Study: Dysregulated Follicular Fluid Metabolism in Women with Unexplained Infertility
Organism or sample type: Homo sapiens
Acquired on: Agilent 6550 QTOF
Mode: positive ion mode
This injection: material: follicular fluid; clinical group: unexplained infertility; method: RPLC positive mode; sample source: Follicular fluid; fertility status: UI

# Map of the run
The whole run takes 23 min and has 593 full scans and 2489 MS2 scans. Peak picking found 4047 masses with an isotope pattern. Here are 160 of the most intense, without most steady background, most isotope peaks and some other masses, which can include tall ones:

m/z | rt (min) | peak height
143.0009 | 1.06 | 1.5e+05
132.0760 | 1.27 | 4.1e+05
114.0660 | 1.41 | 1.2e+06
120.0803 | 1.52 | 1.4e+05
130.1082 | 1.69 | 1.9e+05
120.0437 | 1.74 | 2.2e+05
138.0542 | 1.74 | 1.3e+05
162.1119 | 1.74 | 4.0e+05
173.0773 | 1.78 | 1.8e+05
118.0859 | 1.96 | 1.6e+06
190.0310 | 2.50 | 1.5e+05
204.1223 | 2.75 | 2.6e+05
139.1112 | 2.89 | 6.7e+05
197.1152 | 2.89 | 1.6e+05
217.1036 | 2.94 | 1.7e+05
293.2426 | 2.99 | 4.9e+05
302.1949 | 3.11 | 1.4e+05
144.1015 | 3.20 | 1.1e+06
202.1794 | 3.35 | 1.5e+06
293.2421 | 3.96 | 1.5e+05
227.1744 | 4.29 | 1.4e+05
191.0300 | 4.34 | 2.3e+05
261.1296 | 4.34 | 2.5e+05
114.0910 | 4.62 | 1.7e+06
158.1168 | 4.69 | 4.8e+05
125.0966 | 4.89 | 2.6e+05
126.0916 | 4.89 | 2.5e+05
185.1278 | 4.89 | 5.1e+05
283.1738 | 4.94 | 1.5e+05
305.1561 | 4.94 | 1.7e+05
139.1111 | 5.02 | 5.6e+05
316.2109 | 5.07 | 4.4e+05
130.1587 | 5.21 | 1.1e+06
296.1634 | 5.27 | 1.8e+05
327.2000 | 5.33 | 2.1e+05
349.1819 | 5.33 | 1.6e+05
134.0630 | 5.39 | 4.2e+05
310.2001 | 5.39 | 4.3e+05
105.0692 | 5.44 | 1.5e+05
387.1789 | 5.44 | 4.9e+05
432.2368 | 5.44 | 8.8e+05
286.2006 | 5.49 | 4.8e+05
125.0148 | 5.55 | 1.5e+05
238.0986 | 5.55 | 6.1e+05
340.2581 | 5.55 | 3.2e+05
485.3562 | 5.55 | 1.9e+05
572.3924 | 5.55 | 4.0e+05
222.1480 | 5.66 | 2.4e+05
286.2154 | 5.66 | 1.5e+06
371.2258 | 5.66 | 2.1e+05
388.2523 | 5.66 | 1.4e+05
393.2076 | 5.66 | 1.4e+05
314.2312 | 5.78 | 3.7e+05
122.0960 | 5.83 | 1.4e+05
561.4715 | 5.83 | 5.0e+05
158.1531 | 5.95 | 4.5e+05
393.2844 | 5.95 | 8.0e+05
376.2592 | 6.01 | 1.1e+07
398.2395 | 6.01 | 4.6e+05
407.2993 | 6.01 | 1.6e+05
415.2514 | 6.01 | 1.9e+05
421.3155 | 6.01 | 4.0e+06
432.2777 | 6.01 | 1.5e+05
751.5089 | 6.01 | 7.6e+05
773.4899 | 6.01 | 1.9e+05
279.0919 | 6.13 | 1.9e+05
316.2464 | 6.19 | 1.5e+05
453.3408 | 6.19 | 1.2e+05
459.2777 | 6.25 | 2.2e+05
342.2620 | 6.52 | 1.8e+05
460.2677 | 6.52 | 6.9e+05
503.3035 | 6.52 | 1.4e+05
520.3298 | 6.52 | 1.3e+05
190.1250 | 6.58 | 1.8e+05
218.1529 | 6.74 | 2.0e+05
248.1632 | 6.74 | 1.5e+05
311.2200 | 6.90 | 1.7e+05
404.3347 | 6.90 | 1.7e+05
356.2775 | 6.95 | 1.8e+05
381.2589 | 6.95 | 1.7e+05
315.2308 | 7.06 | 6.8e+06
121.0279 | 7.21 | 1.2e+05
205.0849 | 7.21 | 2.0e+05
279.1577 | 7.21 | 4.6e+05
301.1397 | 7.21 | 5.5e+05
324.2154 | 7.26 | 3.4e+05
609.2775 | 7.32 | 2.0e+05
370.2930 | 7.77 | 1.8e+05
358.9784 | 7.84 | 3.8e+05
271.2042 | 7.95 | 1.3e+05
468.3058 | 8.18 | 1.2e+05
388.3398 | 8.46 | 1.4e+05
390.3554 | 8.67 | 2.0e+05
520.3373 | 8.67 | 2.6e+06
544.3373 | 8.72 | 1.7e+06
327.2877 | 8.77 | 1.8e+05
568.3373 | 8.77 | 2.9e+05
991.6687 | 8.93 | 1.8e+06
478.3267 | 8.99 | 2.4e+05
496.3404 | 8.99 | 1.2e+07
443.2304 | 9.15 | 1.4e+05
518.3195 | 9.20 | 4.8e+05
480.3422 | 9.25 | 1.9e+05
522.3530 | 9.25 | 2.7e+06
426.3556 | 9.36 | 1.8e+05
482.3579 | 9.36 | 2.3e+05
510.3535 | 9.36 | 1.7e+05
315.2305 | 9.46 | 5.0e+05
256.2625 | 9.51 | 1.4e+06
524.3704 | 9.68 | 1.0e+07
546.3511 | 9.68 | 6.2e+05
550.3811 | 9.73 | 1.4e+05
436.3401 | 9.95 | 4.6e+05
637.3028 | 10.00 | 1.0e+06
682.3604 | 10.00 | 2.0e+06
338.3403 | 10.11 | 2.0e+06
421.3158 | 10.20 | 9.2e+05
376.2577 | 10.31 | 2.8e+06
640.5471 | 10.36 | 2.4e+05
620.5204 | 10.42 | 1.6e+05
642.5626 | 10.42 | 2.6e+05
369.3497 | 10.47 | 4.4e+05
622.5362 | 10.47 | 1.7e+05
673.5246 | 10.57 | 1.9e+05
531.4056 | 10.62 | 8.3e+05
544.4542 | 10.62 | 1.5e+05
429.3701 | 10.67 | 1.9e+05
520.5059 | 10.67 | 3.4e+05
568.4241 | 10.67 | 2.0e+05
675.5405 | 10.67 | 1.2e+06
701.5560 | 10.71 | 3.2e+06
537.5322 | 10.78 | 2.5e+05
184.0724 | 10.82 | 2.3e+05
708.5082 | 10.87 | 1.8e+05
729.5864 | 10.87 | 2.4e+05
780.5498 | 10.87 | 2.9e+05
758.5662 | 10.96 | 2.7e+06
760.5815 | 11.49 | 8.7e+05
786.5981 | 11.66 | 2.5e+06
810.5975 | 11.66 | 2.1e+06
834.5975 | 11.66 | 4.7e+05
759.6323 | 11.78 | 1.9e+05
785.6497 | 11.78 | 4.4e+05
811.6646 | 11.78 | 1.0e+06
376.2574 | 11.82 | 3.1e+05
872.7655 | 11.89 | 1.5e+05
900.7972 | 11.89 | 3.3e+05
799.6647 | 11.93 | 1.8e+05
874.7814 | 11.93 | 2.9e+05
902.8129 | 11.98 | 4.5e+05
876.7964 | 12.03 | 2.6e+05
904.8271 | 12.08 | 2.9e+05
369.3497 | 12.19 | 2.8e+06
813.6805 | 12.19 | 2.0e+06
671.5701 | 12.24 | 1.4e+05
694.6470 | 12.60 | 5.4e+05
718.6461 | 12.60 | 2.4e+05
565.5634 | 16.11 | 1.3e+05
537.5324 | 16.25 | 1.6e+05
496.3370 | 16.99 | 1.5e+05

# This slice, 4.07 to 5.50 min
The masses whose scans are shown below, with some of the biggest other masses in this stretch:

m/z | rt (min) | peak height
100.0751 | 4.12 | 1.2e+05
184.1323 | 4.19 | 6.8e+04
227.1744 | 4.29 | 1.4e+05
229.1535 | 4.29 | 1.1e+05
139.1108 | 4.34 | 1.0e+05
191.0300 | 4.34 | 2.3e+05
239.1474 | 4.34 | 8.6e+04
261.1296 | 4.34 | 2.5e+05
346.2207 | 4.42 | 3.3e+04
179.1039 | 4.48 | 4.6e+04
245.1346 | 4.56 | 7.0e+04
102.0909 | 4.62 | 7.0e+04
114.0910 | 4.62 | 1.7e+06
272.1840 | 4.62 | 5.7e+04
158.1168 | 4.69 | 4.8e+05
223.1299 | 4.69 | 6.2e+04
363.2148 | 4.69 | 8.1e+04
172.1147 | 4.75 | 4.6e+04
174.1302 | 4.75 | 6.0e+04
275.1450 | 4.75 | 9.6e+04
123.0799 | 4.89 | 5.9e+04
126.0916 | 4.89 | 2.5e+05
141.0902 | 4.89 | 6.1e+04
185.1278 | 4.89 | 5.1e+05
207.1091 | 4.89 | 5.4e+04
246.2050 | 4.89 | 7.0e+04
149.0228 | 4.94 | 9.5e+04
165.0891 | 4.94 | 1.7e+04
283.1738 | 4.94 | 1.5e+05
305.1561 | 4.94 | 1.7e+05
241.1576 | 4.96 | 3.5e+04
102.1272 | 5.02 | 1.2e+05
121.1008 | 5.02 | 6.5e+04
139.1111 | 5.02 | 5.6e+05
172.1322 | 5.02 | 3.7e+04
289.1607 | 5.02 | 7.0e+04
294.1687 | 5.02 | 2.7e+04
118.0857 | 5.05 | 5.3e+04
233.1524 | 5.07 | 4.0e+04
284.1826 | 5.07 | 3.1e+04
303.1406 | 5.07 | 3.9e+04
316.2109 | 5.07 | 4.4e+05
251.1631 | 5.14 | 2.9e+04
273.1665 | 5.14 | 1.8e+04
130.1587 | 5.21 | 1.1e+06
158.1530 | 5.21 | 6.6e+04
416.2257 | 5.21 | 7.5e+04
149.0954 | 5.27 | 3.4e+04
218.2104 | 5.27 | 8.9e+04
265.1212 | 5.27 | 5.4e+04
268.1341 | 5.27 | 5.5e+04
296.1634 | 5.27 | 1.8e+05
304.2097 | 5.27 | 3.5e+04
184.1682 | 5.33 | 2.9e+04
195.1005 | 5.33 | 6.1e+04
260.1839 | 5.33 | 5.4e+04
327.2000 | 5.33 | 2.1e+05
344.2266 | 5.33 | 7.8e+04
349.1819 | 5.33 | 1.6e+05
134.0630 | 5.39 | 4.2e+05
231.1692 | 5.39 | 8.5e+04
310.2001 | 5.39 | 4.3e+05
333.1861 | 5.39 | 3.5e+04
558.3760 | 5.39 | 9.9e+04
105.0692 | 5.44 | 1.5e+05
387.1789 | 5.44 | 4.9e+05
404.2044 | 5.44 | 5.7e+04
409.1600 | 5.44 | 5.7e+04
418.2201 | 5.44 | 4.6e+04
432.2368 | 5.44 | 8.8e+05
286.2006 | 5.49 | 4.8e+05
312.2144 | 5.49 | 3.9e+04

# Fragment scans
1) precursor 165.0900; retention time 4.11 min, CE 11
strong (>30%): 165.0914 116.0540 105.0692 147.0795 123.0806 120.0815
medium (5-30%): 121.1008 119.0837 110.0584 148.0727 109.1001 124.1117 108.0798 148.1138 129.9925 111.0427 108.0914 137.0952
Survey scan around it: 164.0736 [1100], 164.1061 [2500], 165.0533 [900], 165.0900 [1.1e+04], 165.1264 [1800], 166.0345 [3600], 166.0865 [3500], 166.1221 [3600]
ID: Precursor loses H2O to 147.0795, C2H2O to 123.0806, CO2 to 121.1008, C2H4O2 to 105.0692. Small ions: 137.0952 C9H13O+, 121.1008 C9H13+, 109.1001 C8H13+, 108.0798 C7H10N+, 105.0692 C8H9+. No confident formula. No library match.

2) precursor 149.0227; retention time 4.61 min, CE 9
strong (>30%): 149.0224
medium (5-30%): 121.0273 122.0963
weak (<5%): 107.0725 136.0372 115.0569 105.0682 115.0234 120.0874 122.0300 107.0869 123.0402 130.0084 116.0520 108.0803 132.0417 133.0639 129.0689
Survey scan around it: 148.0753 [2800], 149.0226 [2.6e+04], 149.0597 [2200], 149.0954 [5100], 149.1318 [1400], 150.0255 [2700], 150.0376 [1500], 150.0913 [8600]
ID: The ion is C8H5O3+. (p = 0.99). Class: Benzofurans.
Fragment ions:
m/z 121.0273 C7H5O2+ loss of CO
m/z 149.0224 C8H5O3+ (precursor)

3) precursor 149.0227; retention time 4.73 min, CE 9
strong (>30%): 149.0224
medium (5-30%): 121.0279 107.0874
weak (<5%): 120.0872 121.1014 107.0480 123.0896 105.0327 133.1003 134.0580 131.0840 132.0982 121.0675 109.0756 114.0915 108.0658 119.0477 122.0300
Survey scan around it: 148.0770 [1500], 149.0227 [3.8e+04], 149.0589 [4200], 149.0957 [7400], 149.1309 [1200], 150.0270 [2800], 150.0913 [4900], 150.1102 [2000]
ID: The ion is C8H5O3+. (p = 0.98).
Fragment ions:
m/z 105.0327 C7H5O+ loss of CO2
m/z 121.0279 C7H5O2+ loss of CO
m/z 149.0224 C8H5O3+ (precursor)

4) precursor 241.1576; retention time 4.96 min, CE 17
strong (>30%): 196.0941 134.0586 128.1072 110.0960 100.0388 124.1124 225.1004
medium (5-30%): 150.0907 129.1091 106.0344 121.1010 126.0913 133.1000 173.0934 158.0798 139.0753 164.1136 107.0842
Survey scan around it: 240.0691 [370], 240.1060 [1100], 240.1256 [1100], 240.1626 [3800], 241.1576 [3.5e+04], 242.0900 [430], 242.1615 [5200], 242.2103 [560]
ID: Small ions: 133.1000 C10H13+, 121.1010 C9H13+, 107.0842 C8H11+. No confident formula. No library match.

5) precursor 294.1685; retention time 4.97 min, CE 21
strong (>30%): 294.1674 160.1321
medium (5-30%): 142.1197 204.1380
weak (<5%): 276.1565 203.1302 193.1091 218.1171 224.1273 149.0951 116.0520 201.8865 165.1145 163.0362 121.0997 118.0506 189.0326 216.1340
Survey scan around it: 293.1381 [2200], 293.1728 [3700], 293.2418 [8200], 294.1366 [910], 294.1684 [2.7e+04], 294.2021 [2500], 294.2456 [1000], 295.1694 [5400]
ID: Ion formula probably C16H24NO4+. (p = 0.82).
Fragment ions:
m/z 121.0997 C9H13+
m/z 149.0951 C10H13O+
m/z 160.1321 C8H18NO2+
m/z 203.1302 C13H17NO+•
m/z 204.1380 C13H18NO+ loss of C3H6O3
m/z 218.1171 C13H16NO2+ loss of C3H8O2
m/z 224.1273 C12H18NO3+ loss of C4H6O
m/z 276.1565 C16H22NO3+ loss of H2O
m/z 294.1674 C16H24NO4+ (precursor)

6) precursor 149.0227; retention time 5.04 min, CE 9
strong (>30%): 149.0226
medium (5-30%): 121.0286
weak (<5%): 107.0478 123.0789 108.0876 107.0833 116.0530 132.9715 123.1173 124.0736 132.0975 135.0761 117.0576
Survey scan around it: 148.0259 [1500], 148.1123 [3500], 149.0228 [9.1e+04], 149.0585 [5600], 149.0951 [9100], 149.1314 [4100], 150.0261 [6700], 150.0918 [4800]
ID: Ion formula probably C8H5O3+.

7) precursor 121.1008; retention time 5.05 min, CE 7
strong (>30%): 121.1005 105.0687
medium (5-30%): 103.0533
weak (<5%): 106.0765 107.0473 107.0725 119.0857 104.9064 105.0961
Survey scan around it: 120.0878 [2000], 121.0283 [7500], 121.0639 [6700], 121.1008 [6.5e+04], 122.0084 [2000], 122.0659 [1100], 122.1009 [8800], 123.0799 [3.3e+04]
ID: The ion is C9H13+. This ion alone may not settle the call. (p = 0.98).
Fragment ions:
m/z 105.0687 C8H9+ loss of CH4
m/z 106.0765 C8H10+•
m/z 121.1005 C9H13+ (precursor)

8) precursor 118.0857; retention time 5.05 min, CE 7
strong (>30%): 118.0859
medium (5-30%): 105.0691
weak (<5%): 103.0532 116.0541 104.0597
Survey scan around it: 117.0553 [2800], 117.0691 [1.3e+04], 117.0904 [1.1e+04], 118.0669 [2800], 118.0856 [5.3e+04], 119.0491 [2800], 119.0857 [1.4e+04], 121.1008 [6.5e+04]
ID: Ion formula probably C5H12NO2+. May be an in-source fragment.

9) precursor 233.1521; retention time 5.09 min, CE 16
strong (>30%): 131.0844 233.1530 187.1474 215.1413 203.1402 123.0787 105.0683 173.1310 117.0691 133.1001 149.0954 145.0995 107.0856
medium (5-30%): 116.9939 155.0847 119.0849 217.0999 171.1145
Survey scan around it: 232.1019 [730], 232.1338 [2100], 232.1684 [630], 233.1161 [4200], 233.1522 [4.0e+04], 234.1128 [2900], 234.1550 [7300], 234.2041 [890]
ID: Likely formula C15H20O2 ([M+H]+, ion C15H21O2+). (p = 0.81).
Structure candidates for C15H20O2 [M+H]+, most likely first:
Isovelleral, CC1(C)CC2C=C(C=O)C3(C=O)CC3(C)C2C1 (0.16)
none of these (0.84)
Fragment ions:
m/z 105.0683 C8H9+
m/z 107.0856 C8H11+
m/z 117.0691 C9H9+
m/z 119.0849 C9H11+
m/z 131.0844 C10H11+
m/z 133.1001 C10H13+
m/z 145.0995 C11H13+ loss of C4H8O2
m/z 149.0954 C10H13O+ loss of C5H8O
m/z 155.0847 C12H11+
m/z 173.1310 C13H17+ loss of C2H4O2
m/z 187.1474 C14H19+ loss of CH2O2
m/z 215.1413 C15H19O+ loss of H2O
m/z 233.1530 C15H21O2+ (precursor)

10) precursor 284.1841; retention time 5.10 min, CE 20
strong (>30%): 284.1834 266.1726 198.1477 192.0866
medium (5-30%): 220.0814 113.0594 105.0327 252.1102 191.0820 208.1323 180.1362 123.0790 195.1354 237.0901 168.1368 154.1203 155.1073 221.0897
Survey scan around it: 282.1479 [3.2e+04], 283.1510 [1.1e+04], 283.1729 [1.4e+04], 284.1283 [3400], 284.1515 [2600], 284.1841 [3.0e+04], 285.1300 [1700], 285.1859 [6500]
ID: Ion formula probably C15H26NO4+.

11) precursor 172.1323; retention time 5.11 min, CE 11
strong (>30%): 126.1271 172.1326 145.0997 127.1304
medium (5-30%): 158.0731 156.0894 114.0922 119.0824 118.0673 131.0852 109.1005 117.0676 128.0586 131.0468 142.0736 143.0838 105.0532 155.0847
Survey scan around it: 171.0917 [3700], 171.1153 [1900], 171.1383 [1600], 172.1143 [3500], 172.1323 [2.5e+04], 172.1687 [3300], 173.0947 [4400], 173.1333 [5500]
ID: The ion is C9H18NO2+.

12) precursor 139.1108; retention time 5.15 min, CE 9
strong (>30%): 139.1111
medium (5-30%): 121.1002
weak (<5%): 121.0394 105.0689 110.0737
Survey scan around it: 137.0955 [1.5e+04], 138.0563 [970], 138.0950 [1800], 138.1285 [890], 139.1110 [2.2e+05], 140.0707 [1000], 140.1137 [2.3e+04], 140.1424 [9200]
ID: Likely formula C9H14O ([M+H]+, ion C9H15O+). (p = 0.74).
Structure candidates for C9H14O [M+H]+, most likely first:
Isophorone, CC1=CC(=O)CC(C)(C)C1 (0.16)
CC(=O)C1CC=C(C)CC1 (0.05)
none of these (0.79)
Fragment ions:
m/z 105.0689 C8H9+
m/z 121.1002 C9H13+ loss of H2O
m/z 139.1111 C9H15O+ (precursor)

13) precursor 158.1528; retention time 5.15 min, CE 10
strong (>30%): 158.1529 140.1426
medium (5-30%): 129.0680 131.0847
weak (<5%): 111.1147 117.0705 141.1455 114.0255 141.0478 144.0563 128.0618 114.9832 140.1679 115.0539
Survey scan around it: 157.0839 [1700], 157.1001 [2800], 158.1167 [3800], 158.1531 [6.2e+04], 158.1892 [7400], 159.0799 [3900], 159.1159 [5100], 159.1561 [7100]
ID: Ion formula probably C9H20NO+. (p = 0.81).
Structure candidates for C9H19NO [M+H]+, most likely first:
1-methyl-5-propan-2-ylpiperidin-2-ol, CC(C)C1CCC(O)N(C)C1 (0.11)
none of these (0.89)
Fragment ions:
m/z 140.1426 C9H18N+ loss of H2O
m/z 158.1529 C9H20NO+ (precursor)

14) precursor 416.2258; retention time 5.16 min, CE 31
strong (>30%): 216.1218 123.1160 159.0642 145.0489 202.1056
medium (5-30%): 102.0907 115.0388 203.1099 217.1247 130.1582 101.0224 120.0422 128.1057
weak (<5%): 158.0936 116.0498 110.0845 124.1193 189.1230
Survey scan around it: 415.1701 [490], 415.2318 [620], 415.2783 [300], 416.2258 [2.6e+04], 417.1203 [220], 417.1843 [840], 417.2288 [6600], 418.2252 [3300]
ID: Likely formula C20H33NO8 ([M+H]+, ion C20H34NO8+). (p = 0.95).
Structure candidates for C20H33NO8 [M+H]+, most likely first:
COC(=O)CCC(=O)OCCN1C(C)(C)CC(OC(=O)CCC(=O)O)CC1(C)C (in silico) (0.17)
none of these (0.83)
Fragment ions:
m/z 101.0224 C4H5O3+
m/z 102.0907 C5H12NO+
m/z 115.0388 C5H7O3+
m/z 116.0498 C8H6N+
m/z 123.1160 C9H15+
m/z 128.1057 C7H14NO+
m/z 130.1582 C8H20N+
m/z 145.0489 C6H9O4+
m/z 159.0642 C7H11O4+
m/z 202.1056 C9H16NO4+
m/z 216.1218 C10H18NO4+

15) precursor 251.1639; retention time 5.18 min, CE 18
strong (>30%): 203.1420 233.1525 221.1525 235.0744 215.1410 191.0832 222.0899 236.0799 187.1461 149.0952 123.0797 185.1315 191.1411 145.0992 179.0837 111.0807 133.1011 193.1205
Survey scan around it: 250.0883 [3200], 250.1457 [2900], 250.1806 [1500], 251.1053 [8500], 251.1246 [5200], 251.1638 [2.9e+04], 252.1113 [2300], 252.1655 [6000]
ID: Likely formula C15H22O3 ([M+H]+, ion C15H23O3+). (p = 0.84).
Fragment ions:
m/z 111.0807 C7H11O+
m/z 123.0797 C8H11O+
m/z 133.1011 C10H13+
m/z 149.0952 C10H13O+
m/z 185.1315 C14H17+
m/z 187.1461 C14H19+ loss of CH2O2 + H2O
m/z 191.1411 C13H19O+ loss of C2H4O2
m/z 193.1205 C12H17O2+ loss of C3H6O
m/z 203.1420 C14H19O+ loss of CH4O2
m/z 215.1410 C15H19O+ loss of 2 H2O
m/z 221.1525 C14H21O2+ loss of CH2O
m/z 233.1525 C15H21O2+ loss of H2O

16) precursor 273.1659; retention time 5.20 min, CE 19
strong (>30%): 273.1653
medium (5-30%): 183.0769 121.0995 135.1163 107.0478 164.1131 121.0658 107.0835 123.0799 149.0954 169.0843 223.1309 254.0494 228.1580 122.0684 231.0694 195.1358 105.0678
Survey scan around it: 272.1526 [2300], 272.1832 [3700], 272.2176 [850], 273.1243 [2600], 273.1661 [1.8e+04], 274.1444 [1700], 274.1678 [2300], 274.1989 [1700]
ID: Small ions: 135.1163 C10H15+. No confident formula. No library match.

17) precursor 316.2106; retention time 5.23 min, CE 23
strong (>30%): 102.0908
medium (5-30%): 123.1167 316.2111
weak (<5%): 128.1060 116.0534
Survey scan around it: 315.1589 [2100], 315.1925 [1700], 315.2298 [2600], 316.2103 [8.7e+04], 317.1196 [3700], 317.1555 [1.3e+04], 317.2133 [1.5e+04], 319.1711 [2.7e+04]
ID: Likely formula C16H29NO5 ([M+H]+, ion C16H30NO5+). (p = 0.88).
Structure candidates for C16H29NO5 [M+H]+, most likely first:
COC(=O)CCC(=O)OCCN1C(C)(C)CC(O)CC1(C)C (0.08)
CC1(C)CC(OC(=O)CCCC(=O)O)CC(C)(C)N1CCO (in silico) (0.03)
COC(=O)CCC(=O)OC1CC(C)(C)N(CCO)C(C)(C)C1 (in silico) (0.03)
none of these (0.86)
Fragment ions:
m/z 102.0908 C5H12NO+
m/z 123.1167 C9H15+
m/z 316.2111 C16H30NO5+ (precursor)

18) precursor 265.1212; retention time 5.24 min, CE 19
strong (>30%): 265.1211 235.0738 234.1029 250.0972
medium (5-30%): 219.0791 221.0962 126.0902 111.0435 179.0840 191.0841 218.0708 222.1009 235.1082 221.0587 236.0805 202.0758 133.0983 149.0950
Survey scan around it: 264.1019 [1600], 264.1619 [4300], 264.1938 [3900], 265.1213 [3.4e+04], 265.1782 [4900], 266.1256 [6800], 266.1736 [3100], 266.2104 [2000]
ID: The ion is C18H17O2+. (p = 1.00).
Fragment ions:
m/z 111.0435 C6H7O2+
m/z 149.0950 C10H13O+
m/z 179.0840 C14H11+ loss of C4H6O2
m/z 191.0841 C15H11+ loss of C3H6O2
m/z 202.0758 C16H10+•
m/z 218.0708 C16H10O+•
m/z 219.0791 C16H11O+ loss of C2H6O
m/z 221.0587 C15H9O2+ loss of C3H8
m/z 234.1029 C17H14O+•
m/z 235.0738 C16H11O2+ loss of C2H6
m/z 250.0972 C17H14O2+•
m/z 265.1211 C18H17O2+ (precursor)

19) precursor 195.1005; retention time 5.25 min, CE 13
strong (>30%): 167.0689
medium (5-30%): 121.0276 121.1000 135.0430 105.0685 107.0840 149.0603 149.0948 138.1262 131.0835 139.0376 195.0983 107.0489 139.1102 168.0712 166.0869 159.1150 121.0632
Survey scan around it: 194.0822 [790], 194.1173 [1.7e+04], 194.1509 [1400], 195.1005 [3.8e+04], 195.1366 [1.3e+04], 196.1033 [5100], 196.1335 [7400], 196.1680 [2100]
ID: Likely formula C11H14O3 ([M+H]+, ion C11H15O3+). (p = 0.84).
Fragment ions:
m/z 105.0685 C8H9+ loss of C3H6O3
m/z 107.0489 C7H7O+ loss of C4H8O2
m/z 107.0840 C8H11+ loss of C3H4O3
m/z 121.0276 C7H5O2+ loss of C4H10O
m/z 121.0632 C8H9O+ loss of C3H6O2
m/z 121.1000 C9H13+ loss of C2H2O3
m/z 135.0430 C8H7O2+ loss of C3H8O
m/z 139.0376 C7H7O3+ loss of C4H8
m/z 139.1102 C9H15O+ loss of C2O2
m/z 149.0948 C10H13O+ loss of CH2O2
m/z 167.0689 C9H11O3+ loss of C2H4
m/z 195.0983 C11H15O3+ (precursor)

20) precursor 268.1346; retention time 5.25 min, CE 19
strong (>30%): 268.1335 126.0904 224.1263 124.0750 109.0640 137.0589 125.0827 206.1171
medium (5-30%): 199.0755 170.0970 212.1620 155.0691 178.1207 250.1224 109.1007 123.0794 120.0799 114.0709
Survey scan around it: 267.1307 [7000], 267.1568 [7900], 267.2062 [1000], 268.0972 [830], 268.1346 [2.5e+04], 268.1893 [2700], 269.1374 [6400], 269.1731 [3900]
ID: Small ions: 124.0750 C7H10NO+, 120.0799 C8H10N+, 109.1007 C8H13+. No confident formula. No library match.

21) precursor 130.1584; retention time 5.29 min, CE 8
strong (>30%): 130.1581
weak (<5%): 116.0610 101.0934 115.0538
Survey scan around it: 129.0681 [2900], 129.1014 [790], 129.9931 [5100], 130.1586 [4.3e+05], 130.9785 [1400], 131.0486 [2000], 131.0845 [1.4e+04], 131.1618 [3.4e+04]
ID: The ion is C8H20N+.

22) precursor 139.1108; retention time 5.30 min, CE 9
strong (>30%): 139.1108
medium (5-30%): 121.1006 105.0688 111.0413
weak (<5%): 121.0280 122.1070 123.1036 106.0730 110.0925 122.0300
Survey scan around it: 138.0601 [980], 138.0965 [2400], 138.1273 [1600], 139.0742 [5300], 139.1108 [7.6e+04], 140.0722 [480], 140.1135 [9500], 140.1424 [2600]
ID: Likely formula C9H14O ([M+H]+, ion C9H15O+).

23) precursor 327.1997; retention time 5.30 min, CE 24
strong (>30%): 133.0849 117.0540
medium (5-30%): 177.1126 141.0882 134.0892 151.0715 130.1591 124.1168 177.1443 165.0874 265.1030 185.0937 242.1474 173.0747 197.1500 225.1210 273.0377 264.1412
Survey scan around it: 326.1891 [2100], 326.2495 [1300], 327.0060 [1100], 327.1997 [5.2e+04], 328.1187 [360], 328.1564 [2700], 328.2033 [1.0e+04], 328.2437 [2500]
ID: Tentatively heptaethylene glycol, OCCOCCOCCOCCOCCOCCOCCO (C14H30O8, [M+H]+). (p = 0.61).
Structure candidates for C14H30O8 [M+H]+, most likely first:
heptaethylene glycol, OCCOCCOCCOCCOCCOCCOCCO (0.61)
CCOC(O)COCCOCCOCCOCCOCCO (0.04)
none of these (0.35)
Fragment ions:
m/z 117.0540 C5H9O3+
m/z 133.0849 C6H13O3+

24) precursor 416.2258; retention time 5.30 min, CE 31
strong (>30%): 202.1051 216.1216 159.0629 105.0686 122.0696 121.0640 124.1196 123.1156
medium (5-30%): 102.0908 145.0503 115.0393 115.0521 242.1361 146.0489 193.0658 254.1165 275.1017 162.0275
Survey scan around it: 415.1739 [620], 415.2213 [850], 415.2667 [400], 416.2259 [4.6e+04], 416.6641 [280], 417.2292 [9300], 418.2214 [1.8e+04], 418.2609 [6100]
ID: The ion is C20H34NO8+. This scan alone may not settle the call.

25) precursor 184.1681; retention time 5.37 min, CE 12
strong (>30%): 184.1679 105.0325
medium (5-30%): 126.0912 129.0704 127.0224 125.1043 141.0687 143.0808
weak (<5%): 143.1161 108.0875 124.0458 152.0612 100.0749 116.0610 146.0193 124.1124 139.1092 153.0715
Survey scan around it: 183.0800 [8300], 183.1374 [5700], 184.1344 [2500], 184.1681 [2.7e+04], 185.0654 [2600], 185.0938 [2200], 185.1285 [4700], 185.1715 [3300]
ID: Small ions: 126.0912 C7H12NO+. No confident formula. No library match.

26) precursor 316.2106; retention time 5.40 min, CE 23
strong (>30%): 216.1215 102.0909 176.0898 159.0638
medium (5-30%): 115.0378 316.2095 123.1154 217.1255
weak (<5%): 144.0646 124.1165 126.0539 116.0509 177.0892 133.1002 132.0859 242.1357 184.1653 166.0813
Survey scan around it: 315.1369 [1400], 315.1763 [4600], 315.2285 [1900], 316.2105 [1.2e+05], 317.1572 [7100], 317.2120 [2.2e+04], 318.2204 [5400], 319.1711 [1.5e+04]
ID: Tentatively COC(=O)CCC(=O)OCCN1C(C)(C)CC(O)CC1(C)C (C16H29NO5, [M+H]+). (p = 0.63).
Structure candidates for C16H29NO5 [M+H]+, most likely first:
COC(=O)CCC(=O)OCCN1C(C)(C)CC(O)CC1(C)C (0.63)
C=C(CC(=O)OC)OOCCN1C(C)(C)CC(O)CC1(C)C (0.06)
COC(=O)CCC(=O)OCCN1C(C)(C)CCC(O)C1(C)C (0.03)
none of these (0.28)
Fragment ions:
m/z 102.0909 C5H12NO+
m/z 115.0378 C5H7O3+
m/z 123.1154 C9H15+
m/z 144.0646 C6H10NO3+
m/z 159.0638 C7H11O4+
m/z 176.0898 C7H14NO4+
m/z 216.1215 C10H18NO4+
m/z 316.2095 C16H30NO5+ (precursor)

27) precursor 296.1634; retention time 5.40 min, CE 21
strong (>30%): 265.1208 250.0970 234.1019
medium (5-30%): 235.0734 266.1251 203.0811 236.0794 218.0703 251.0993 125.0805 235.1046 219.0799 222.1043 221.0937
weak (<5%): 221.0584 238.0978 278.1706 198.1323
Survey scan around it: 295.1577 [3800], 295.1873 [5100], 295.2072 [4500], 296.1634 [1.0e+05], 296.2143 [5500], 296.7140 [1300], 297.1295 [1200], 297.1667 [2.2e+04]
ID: The ion is C19H22NO2+. (p = 1.00). Class: Aporphines.
Fragment ions:
m/z 219.0799 C16H11O+
m/z 234.1019 C17H14O+•
m/z 250.0970 C17H14O2+•
m/z 265.1208 C18H17O2+ loss of CH5N

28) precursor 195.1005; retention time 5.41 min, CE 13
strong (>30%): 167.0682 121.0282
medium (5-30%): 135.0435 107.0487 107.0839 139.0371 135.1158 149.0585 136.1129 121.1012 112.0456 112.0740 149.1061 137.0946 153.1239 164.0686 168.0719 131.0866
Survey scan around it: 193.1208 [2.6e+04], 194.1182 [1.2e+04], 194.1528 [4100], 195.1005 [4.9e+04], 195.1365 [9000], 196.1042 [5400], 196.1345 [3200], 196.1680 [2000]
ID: The ion is C11H15O3+. This scan alone may not settle the call.

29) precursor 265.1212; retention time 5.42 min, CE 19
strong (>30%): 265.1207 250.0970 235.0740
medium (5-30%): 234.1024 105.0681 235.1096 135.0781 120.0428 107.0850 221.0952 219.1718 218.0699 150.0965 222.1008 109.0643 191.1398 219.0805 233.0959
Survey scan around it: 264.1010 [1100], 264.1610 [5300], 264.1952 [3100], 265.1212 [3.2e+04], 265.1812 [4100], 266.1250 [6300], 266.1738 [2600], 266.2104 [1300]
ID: Appears at about the same time as scan 27, which has this ion among its fragments, so it may be a piece formed before the scan. Without that clue: The ion is C18H17O2+. This scan alone may not settle the call.

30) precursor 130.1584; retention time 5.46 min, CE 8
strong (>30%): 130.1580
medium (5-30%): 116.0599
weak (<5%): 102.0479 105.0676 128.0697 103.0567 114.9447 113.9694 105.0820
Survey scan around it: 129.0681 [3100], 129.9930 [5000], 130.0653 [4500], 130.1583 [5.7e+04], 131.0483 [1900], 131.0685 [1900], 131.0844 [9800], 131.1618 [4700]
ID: Ion formula probably C8H20N+.

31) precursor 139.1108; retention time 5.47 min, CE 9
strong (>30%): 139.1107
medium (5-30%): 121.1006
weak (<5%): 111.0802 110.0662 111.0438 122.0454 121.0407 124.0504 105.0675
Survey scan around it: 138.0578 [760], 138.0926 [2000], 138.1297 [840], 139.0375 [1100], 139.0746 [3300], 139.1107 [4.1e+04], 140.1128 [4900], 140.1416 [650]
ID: Likely formula C9H14O ([M+H]+, ion C9H15O+). This scan alone may not settle the call. (p = 0.88).
Structure candidates for C9H14O [M+H]+, most likely first:
CC(=O)C1CC=C(C)CC1 (0.28)
none of these (0.72)
Fragment ions:
m/z 111.0802 C7H11O+ loss of C2H4
m/z 121.1006 C9H13+ loss of H2O
m/z 139.1107 C9H15O+ (precursor)

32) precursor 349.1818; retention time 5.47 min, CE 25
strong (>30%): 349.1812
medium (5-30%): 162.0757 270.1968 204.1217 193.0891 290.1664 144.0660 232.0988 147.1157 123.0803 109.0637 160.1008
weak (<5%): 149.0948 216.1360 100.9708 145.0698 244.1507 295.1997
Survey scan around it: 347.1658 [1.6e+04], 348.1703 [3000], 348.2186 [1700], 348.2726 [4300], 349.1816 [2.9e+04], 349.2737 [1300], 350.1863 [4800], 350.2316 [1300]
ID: Comes out with scan 23, and the two masses fit one molecule, C14H30O8, as [M+H]+ there and [M+Na]+ here. That would make the ion C14H30NaO8+.

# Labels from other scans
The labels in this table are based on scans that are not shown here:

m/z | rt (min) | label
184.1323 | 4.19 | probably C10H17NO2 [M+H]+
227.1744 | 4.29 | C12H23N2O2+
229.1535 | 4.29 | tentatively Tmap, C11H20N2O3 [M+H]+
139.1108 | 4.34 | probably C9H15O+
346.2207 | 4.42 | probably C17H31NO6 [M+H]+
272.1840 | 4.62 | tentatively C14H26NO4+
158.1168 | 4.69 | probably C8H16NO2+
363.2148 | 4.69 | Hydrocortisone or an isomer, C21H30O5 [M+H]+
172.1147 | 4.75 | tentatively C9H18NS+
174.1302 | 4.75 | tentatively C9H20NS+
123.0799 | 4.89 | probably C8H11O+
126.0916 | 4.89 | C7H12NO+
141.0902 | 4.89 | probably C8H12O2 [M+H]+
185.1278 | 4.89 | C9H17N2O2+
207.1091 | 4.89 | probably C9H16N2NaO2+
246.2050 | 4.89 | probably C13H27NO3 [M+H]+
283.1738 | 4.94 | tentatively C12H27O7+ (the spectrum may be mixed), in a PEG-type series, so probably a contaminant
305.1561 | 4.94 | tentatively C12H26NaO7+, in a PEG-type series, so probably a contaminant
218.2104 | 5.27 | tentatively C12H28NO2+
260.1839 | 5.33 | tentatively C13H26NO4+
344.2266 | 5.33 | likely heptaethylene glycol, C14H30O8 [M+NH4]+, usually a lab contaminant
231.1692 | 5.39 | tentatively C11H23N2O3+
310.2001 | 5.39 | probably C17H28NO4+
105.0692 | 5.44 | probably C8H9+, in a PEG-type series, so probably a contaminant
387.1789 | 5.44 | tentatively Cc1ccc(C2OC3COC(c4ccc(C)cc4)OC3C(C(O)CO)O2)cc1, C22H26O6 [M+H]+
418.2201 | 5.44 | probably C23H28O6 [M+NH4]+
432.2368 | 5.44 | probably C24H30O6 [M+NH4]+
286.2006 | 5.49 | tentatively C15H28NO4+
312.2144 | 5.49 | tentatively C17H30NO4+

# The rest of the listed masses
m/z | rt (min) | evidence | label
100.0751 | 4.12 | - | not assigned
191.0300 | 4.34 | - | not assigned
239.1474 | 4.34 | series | likely an ethoxylated polymer, one of a series 44.026 Da apart in neutral mass
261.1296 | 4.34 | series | likely an ethoxylated polymer, one of a series 44.026 Da apart in neutral mass
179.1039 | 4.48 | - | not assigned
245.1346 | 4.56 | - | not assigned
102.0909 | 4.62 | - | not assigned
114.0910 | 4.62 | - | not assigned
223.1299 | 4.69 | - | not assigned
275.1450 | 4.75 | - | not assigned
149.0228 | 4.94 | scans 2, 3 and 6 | C8H5O3+
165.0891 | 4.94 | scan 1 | not assigned
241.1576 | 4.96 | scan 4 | not assigned
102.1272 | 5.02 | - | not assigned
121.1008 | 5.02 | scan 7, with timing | probably [M+H-H2O]+ of the molecule that gives 139.1111 (C9H14O)
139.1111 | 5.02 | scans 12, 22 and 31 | probably C9H14O [M+H]+
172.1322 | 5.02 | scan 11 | probably C9H18NO2+
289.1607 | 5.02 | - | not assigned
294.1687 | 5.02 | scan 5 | tentatively C16H24NO4+
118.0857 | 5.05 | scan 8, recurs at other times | tentatively C5H12NO2+ (perhaps background, or a peak's tail)
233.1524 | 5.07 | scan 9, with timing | probably [M+H-H2O]+ of the molecule that gives 251.1631 (C15H22O3)
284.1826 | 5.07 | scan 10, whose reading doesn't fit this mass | not assigned
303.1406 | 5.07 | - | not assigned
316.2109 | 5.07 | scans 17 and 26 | tentatively COC(=O)CCC(=O)OCCN1C(C)(C)CC(O)CC1(C)C, C16H29NO5 [M+H]+, usually a lab contaminant
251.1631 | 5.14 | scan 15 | probably C15H22O3 [M+H]+
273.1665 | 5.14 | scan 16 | not assigned
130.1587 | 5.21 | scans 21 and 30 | probably C8H20N+
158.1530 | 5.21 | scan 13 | tentatively C9H20NO+
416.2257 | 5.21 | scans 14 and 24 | probably C20H33NO8 [M+H]+
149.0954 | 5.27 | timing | probably an in-source fragment of the molecule that gives 195.1005 (C11H14O3)
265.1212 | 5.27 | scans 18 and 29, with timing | C18H17O2+, probably an in-source fragment of the molecule that gives 296.1634 (C19H22NO2+)
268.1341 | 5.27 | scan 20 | not assigned
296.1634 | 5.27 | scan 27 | C19H22NO2+
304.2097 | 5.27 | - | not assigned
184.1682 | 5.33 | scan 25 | not assigned
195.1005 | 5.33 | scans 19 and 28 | probably C11H14O3 [M+H]+
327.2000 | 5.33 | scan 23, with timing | probably [M+H]+ of the molecule that gives 344.2266 (likely heptaethylene glycol), usually a lab contaminant
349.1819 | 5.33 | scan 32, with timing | probably [M+Na]+ of the molecule that gives 344.2266 (likely heptaethylene glycol), usually a lab contaminant
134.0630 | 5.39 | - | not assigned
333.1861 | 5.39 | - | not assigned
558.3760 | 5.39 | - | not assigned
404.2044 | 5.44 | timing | probably [M+NH4]+ of the molecule that gives 387.1789 (C22H26O6)
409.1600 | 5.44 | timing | probably [M+Na]+ of the molecule that gives 387.1789 (C22H26O6)

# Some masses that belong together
- At 5.02 min, 2 masses probably come from one molecule, C9H14O: 139.1111 [M+H]+ and 121.1008 [M+H-H2O]+.
- At 5.14 min, 2 masses probably come from one molecule, C15H22O3: 251.1631 [M+H]+ and 233.1524 [M+H-H2O]+.
- At 5.33 min, 3 masses probably come from one molecule, likely heptaethylene glycol (C14H30O8), usually a lab contaminant: 344.2266 [M+NH4]+, 327.2000 [M+H]+ and 349.1819 [M+Na]+.
- At 5.33 min, 2 masses probably come from one molecule, C11H14O3: 195.1005 [M+H]+ and 149.0954 fragment.
- At 5.44 min, 3 masses probably come from one molecule, tentatively Cc1ccc(C2OC3COC(c4ccc(C)cc4)OC3C(C(O)CO)O2)cc1 (C22H26O6): 387.1789 [M+H]+, 409.1600 [M+Na]+ and 404.2044 [M+NH4]+.